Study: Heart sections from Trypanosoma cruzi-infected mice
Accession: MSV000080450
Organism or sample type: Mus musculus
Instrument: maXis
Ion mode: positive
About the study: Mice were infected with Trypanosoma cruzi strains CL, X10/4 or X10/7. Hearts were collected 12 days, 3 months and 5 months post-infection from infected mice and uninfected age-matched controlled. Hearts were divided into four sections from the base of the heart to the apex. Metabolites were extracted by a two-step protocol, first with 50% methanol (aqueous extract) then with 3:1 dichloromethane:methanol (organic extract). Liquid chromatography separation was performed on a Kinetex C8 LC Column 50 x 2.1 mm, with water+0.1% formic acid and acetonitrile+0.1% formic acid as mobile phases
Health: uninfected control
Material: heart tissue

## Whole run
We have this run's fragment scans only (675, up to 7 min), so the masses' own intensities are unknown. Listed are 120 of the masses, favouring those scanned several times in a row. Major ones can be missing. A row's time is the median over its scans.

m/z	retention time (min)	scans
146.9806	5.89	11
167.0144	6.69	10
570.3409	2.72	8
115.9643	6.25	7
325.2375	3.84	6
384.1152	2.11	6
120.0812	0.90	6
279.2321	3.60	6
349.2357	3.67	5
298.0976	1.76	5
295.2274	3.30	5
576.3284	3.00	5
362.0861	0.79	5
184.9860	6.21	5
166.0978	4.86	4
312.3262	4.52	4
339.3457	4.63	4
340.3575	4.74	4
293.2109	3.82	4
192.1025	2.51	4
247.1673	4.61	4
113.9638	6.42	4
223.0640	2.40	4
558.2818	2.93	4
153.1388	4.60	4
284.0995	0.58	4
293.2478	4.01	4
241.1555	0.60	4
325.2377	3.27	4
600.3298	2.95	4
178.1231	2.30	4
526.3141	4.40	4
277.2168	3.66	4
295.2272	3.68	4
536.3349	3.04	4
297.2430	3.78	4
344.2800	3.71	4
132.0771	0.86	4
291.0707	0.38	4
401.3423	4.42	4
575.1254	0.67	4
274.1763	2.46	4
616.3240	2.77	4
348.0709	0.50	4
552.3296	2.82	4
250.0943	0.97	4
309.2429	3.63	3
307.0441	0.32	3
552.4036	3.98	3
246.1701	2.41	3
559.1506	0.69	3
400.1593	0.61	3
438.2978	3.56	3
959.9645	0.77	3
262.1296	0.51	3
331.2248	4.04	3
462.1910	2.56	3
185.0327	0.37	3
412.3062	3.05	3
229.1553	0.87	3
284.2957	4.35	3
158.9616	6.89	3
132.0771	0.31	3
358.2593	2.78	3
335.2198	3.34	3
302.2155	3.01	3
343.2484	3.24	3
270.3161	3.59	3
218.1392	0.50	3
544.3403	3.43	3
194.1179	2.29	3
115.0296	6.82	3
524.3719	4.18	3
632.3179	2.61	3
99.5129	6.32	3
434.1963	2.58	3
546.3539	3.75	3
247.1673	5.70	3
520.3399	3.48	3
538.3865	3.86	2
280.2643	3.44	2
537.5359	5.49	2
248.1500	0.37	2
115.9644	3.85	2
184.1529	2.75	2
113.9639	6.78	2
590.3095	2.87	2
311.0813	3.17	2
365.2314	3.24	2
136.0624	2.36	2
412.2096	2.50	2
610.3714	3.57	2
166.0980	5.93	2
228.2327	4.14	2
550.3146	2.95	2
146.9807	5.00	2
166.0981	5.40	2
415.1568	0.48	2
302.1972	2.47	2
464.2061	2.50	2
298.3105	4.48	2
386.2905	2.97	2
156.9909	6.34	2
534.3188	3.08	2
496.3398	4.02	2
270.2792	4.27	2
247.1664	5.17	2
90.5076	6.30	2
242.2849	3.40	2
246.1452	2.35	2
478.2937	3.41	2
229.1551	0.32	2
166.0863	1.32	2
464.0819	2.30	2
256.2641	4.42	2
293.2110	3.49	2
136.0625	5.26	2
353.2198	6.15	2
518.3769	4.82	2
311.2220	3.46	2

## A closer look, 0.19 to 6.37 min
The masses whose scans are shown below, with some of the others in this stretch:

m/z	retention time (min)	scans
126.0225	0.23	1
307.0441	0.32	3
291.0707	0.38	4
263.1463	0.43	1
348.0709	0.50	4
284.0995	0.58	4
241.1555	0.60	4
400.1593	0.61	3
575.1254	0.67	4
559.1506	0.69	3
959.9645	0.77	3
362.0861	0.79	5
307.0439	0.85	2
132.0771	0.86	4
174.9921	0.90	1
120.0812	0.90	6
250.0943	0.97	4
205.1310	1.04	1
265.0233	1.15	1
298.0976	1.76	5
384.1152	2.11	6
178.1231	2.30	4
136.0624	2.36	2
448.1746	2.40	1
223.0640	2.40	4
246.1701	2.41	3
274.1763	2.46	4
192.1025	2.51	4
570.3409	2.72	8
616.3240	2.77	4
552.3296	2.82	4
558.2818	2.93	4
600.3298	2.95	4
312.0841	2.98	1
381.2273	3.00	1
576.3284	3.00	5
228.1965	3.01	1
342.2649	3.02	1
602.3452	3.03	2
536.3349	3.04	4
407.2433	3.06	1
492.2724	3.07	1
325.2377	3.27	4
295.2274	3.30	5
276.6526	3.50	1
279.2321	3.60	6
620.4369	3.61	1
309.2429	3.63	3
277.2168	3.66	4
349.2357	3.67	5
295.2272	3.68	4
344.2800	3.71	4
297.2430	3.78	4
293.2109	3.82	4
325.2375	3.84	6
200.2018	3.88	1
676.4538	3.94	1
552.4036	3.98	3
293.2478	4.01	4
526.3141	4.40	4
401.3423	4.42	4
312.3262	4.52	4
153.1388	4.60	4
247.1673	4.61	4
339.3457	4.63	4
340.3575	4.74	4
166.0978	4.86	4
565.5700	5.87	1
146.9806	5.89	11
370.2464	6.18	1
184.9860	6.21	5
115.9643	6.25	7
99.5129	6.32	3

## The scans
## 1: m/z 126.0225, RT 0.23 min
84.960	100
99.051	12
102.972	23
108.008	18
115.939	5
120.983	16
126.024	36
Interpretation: Best ion formula, uncertain: C2H8NO3S+. A better scan would help confirm this. Some main peaks are unassigned, so the spectrum may be mixed.

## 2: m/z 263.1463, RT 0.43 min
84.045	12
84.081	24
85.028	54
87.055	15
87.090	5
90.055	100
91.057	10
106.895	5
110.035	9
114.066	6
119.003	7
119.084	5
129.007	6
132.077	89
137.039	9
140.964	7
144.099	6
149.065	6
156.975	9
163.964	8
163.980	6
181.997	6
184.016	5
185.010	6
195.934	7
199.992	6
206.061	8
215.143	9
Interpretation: [2M+H]+ of C4H9N3O2, probably Creatine, CN(CC(=O)O)C(=N)N. Confidence 0.77. Class: Carboxylic acids and derivatives. This ion alone may not settle the call.
Peak assignments: 84.045 = C4H6NO+ (C4H13N5O3 lost); 84.081 = C5H10N+ (C3H9N5O4 lost); 85.028 = C4H5O2+ (C4H14N6O2 lost); 90.055 = C3H8NO2+ (C5H11N5O2 lost); 110.035 = C4H4N3O+; 114.066 = C4H8N3O+ from *C(=O)CN(C)C(=N)N; 132.077 = C4H10N3O2+ (C4H9N3O2 lost)

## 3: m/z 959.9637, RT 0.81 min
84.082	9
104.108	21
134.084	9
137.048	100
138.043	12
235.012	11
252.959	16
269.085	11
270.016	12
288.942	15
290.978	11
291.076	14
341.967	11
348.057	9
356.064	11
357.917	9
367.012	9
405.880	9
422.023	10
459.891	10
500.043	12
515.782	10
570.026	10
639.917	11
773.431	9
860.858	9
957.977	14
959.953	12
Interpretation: Small ions: 104.108 C5H14NO+, 84.082 C5H10N+. Often a marker: 104.108 (choline); isomers are possible.

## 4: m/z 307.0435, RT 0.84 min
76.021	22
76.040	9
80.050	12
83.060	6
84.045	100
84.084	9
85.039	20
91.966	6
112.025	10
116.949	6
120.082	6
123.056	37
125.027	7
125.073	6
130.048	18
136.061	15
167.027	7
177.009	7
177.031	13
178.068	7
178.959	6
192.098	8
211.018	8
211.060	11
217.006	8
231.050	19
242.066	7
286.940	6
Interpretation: Small ions: 85.039 C3H5N2O+, 84.045 C4H6NO+, 83.060 C4H7N2+, 80.050 C5H6N+, 76.040 C2H6NO2+. Often a marker: 84.045 (glutamate or glutamine fragment); isomers are possible.

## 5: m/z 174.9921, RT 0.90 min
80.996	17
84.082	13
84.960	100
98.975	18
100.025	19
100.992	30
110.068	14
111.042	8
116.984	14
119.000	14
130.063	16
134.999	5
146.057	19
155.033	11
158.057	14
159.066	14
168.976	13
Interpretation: Neutral losses: C2H2O3 to 100.992.

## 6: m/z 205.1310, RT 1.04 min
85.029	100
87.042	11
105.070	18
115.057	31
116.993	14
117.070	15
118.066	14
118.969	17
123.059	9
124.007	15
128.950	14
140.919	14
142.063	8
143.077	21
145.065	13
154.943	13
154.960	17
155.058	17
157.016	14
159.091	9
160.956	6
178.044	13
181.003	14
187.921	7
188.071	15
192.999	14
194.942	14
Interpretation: No annotation.

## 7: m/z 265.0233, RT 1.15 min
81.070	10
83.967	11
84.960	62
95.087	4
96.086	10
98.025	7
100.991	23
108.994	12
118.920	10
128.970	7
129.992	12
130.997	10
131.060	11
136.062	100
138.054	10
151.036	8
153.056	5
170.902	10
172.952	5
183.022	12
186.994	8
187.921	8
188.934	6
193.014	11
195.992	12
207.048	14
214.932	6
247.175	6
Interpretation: Neutral losses: C6H12O6 to 84.960. Small ions: 98.025 C4H4NO2+.

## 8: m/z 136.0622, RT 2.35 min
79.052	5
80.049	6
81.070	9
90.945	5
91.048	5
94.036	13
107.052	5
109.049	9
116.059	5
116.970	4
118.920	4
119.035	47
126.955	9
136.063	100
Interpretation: The ion is C5H6N5+. A better scan would help confirm this.

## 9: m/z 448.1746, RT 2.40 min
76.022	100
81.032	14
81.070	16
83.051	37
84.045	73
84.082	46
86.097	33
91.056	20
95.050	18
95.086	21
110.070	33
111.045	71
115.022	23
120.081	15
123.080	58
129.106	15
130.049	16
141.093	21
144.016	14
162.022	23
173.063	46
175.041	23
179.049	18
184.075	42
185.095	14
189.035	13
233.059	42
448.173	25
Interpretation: Small ions: 141.093 C8H13O2+, 120.081 C8H10N+, 95.086 C7H11+, 91.056 C7H7+, 86.097 C5H12N+, 84.082 C5H10N+, 84.045 C4H6NO+, 81.070 C6H9+. Often a marker: 91.056 (benzyl or tropylium), 84.082 (lysine or pipecolate immonium), 84.045 (glutamate or glutamine fragment); isomers are possible. Candidate ion formulas, none certain: C18H30N3O8S+, score 0.08.

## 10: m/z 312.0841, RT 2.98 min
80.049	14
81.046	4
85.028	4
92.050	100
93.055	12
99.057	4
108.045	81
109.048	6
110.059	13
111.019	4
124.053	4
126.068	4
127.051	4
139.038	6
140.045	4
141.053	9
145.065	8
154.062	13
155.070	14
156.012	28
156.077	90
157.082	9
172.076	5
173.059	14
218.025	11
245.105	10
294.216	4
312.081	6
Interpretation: [M+H]+ of C12H14N4O4S; best candidate, uncertain: Sulfadimethoxine, COc1cc(NS(=O)(=O)c2ccc(N)cc2)nc(OC)n1. Confidence 0.68. Class: Benzene and substituted derivatives. What was isolated is the M+1 isotope of that ion.

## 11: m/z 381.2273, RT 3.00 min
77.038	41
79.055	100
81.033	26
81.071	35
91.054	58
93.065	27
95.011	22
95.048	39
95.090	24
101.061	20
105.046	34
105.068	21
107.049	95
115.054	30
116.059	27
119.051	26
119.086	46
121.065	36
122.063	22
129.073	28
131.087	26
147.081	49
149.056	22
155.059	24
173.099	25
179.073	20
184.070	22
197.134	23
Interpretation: C21H33O6+; most likely C21H32O6 as [M+H]+. No structure assigned. Confidence 0.76.
Peak assignments: 77.038 = C6H5+; 79.055 = C6H7+; 81.071 = C6H9+; 91.054 = C7H7+; 101.061 = C5H9O2+; 107.049 = C7H7O+; 115.054 = C9H7+; 119.086 = C9H11+; 121.065 = C8H9O+; 131.087 = C10H11+; 147.081 = C10H11O+; 197.134 = C15H17+

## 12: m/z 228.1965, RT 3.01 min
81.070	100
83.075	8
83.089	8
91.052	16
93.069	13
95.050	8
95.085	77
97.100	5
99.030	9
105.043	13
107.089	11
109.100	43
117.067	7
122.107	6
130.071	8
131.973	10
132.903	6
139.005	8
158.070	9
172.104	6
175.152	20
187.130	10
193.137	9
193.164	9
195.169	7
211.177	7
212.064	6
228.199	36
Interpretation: The ion is C13H26NO2+. A better scan would help confirm this. Confidence 0.96.
Peak assignments: 81.070 = C6H9+ (C7H17NO2 lost); 93.069 = C7H9+; 95.050 = C6H7O+; 95.085 = C7H11+ (C6H15NO2 lost); 228.199 = C13H26NO2+ precursor

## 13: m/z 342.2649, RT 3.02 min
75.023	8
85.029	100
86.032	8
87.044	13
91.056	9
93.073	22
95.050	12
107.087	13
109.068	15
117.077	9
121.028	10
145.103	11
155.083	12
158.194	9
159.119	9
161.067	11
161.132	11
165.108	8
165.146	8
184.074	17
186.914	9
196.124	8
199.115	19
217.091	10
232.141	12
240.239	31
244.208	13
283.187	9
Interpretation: Best ion formula, uncertain: C19H36NO4+.

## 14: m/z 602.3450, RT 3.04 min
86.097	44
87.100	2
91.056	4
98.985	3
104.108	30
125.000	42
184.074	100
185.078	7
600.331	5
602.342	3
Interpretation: Probably PC 22:4;O, C30H52NO9P, as [M+H]+. Confidence 0.74.
Peak assignments: 86.097 = C5H12N+; 104.108 = C5H14NO+; 125.000 = C2H6O4P+; 184.074 = C5H15NO4P+; 602.342 = C30H53NO9P+ precursor

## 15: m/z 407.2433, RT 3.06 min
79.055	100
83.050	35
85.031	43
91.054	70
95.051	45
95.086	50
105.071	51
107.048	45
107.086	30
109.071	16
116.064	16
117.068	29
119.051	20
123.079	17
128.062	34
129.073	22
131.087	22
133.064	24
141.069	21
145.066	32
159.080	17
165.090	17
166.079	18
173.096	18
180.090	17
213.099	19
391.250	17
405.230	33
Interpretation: Best ion formula, uncertain: C23H35O6+. Confidence 0.78.
Peak assignments: 79.055 = C6H7+; 83.050 = C5H7O+; 91.054 = C7H7+; 95.051 = C6H7O+; 95.086 = C7H11+; 105.071 = C8H9+; 107.048 = C7H7O+; 107.086 = C8H11+; 128.062 = C10H8+•; 131.087 = C10H11+; 145.066 = C10H9O+; 159.080 = C11H11O+; 166.079 = C13H10+•; 173.096 = C12H13O+

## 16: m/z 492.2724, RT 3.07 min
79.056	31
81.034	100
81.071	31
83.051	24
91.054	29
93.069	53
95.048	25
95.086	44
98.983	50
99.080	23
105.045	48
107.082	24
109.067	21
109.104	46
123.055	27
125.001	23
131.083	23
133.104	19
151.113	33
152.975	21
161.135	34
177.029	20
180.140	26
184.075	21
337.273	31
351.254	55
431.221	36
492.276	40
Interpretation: Neutral losses: C2H8NO4P to 351.254. Small ions: 151.113 C10H15O+, 107.082 C3H11N2O2+, 105.045 C6H5N2+, 95.086 C7H11+, 91.054 C7H7+, 81.071 C6H9+. Often a marker: 91.054 (benzyl or tropylium); isomers are possible.

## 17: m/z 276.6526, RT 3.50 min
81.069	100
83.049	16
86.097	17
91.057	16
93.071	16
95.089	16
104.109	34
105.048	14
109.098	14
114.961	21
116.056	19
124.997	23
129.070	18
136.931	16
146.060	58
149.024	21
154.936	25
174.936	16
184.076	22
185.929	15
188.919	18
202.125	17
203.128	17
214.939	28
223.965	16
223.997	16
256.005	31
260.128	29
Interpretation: Unassigned.

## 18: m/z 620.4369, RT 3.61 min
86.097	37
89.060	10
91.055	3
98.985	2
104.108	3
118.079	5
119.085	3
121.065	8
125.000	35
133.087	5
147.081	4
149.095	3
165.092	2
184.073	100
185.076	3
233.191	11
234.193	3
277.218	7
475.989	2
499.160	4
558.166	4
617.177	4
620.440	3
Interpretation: Small ions: 89.060 C4H9O2+, 86.097 C5H12N+.

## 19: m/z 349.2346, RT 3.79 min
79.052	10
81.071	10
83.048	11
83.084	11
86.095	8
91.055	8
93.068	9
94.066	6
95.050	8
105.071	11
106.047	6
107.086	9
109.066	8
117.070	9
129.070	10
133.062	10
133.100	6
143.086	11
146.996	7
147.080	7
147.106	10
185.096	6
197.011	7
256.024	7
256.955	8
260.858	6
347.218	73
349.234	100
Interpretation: Small ions: 143.086 C11H11+, 117.070 C9H9+, 109.066 C7H9O+, 107.086 C8H11+, 105.071 C8H9+, 94.066 C6H8N+, 91.055 C7H7+, 81.071 C6H9+.

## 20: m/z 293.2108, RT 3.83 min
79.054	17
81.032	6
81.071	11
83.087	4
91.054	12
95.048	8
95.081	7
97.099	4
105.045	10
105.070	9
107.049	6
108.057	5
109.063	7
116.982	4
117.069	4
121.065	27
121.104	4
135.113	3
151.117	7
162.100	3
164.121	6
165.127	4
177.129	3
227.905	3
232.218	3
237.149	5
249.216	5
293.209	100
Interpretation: Neutral losses: C4H8 to 237.149. Small ions: 105.070 C8H9+, 91.054 C7H7+, 81.071 C6H9+, 79.054 C6H7+. Often a marker: 91.054 (benzyl or tropylium); isomers are possible. Candidate ion formulas, none certain: C18H29O3+, score 0.49. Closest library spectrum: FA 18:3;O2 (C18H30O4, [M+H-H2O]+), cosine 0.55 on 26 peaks; too weak to name it.

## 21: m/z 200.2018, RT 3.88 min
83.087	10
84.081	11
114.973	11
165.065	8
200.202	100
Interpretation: C12H26NO+; most likely C12H25NO as [M+H]+. No structure assigned. Confidence 0.81.
Chance of each structure for C12H25NO [M+H]+: 8-pyrrolidin-1-yloctan-1-ol, OCCCCCCCCN1CCCC1, p=0.12; other, p=0.88
Peak assignments: 83.087 = C6H11+ (C6H15NO lost); 84.081 = C5H10N+ (C7H16O lost); 200.202 = C12H26NO+ precursor

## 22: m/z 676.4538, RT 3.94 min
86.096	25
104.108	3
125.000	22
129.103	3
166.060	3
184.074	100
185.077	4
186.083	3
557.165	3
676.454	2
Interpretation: Best ion formula, uncertain: C35H67NO9P+.
Peak assignments: 86.096 = C5H12N+; 125.000 = C2H6O4P+; 184.074 = C5H15NO4P+; 676.454 = C35H67NO9P+ precursor

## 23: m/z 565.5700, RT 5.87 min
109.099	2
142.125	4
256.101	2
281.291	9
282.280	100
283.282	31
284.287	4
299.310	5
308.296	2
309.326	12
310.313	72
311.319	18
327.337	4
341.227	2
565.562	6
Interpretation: Likely N-[2-(hexadecanoylamino)ethyl]octadecanamide, CCCCCCCCCCCCCCCCCC(=O)NCCNC(=O)CCCCCCCCCCCCCCC or a close isomer (C36H72N2O2, [M+H]+). Confidence 0.72.
Peak assignments: 282.280 = C18H36NO+; 309.326 = C20H41N2+; 310.313 = C20H40NO+; 327.337 = C20H43N2O+; 565.562 = C36H73N2O2+ precursor

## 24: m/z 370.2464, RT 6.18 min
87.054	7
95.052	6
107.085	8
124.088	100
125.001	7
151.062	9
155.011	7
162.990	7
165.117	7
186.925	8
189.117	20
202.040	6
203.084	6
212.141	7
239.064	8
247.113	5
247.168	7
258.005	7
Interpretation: Best ion formula, uncertain: C22H32N3O2+. A better scan would help confirm this. Confidence 0.56.
Peak assignments: 107.085 = C8H11+; 124.088 = C6H10N3+; 212.141 = C10H18N3O2+ (C12H14 lost)

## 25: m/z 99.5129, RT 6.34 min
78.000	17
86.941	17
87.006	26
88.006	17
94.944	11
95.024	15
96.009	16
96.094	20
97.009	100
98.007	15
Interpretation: No confident match or formula.

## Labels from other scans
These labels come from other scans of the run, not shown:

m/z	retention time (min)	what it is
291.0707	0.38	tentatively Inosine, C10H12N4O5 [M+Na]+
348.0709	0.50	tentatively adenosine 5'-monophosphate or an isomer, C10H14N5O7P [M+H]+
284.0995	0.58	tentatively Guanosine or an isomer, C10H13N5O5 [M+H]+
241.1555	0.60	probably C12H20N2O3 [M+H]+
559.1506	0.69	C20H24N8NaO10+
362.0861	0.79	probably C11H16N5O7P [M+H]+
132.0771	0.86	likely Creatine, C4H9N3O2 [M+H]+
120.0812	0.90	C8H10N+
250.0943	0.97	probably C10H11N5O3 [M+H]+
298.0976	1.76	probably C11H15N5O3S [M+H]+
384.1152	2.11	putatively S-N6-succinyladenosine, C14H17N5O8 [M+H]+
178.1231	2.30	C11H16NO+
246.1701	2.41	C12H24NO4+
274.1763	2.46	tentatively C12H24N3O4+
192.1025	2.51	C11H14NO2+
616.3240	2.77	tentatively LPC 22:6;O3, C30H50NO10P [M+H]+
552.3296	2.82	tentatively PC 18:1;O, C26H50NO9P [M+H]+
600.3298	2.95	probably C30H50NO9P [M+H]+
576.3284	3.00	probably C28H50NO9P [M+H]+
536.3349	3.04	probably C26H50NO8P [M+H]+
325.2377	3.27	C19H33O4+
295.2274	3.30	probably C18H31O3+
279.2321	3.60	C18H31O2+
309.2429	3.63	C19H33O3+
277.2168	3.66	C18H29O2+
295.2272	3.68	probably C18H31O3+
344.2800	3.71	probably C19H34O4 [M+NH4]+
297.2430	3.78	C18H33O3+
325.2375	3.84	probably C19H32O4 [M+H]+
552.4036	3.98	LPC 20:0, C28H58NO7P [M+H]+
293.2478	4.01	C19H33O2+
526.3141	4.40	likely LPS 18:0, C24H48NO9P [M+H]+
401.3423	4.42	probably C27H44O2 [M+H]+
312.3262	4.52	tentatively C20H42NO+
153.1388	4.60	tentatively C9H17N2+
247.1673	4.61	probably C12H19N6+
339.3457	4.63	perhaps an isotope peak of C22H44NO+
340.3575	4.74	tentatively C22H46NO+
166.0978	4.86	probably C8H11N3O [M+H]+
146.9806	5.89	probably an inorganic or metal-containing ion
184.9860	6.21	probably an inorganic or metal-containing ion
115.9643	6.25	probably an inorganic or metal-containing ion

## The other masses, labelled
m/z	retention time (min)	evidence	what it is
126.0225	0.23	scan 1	tentatively C2H8NO3S+ (the spectrum may be mixed)
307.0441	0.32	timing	probably [M+K]+ of the molecule that gives 291.0707 (tentatively Inosine)
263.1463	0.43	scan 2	likely Creatine, C4H9N3O2 [2M+H]+
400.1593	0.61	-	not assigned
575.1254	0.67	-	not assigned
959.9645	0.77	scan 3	not assigned
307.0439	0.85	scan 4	not assigned
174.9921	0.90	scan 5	not assigned
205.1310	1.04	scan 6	not assigned
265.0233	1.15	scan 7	not assigned
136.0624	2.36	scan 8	probably C5H6N5+
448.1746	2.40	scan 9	not assigned
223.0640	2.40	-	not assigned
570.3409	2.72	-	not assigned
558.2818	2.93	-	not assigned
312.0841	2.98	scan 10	perhaps an isotope peak of C12H15N4O4S+
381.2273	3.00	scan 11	probably C21H32O6 [M+H]+
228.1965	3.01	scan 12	probably C13H26NO2+
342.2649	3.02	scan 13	tentatively C19H36NO4+
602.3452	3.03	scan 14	likely PC 22:4;O, C30H52NO9P [M+H]+
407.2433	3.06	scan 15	tentatively C23H35O6+
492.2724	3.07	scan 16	not assigned
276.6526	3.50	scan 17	not assigned
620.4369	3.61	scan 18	not assigned
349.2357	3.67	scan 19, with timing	probably [M+Na]+ of the molecule that gives 344.2800 (C19H34O4)
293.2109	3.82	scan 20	not assigned
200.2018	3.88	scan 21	probably C12H25NO [M+H]+
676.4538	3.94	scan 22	tentatively C35H67NO9P+
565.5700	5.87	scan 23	likely N-[2-(hexadecanoylamino)ethyl]octadecanamide or an isomer, C36H72N2O2 [M+H]+, usually a lab contaminant
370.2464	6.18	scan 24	tentatively C22H32N3O2+
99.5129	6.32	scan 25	not assigned

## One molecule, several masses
- At 0.38 min, 2 masses probably come from one molecule, tentatively Inosine (C10H12N4O5): 291.0707 [M+Na]+ and 307.0441 [M+K]+.
- At 3.71 min, 2 masses probably come from one molecule, C19H34O4: 344.2800 [M+NH4]+ and 349.2357 [M+Na]+.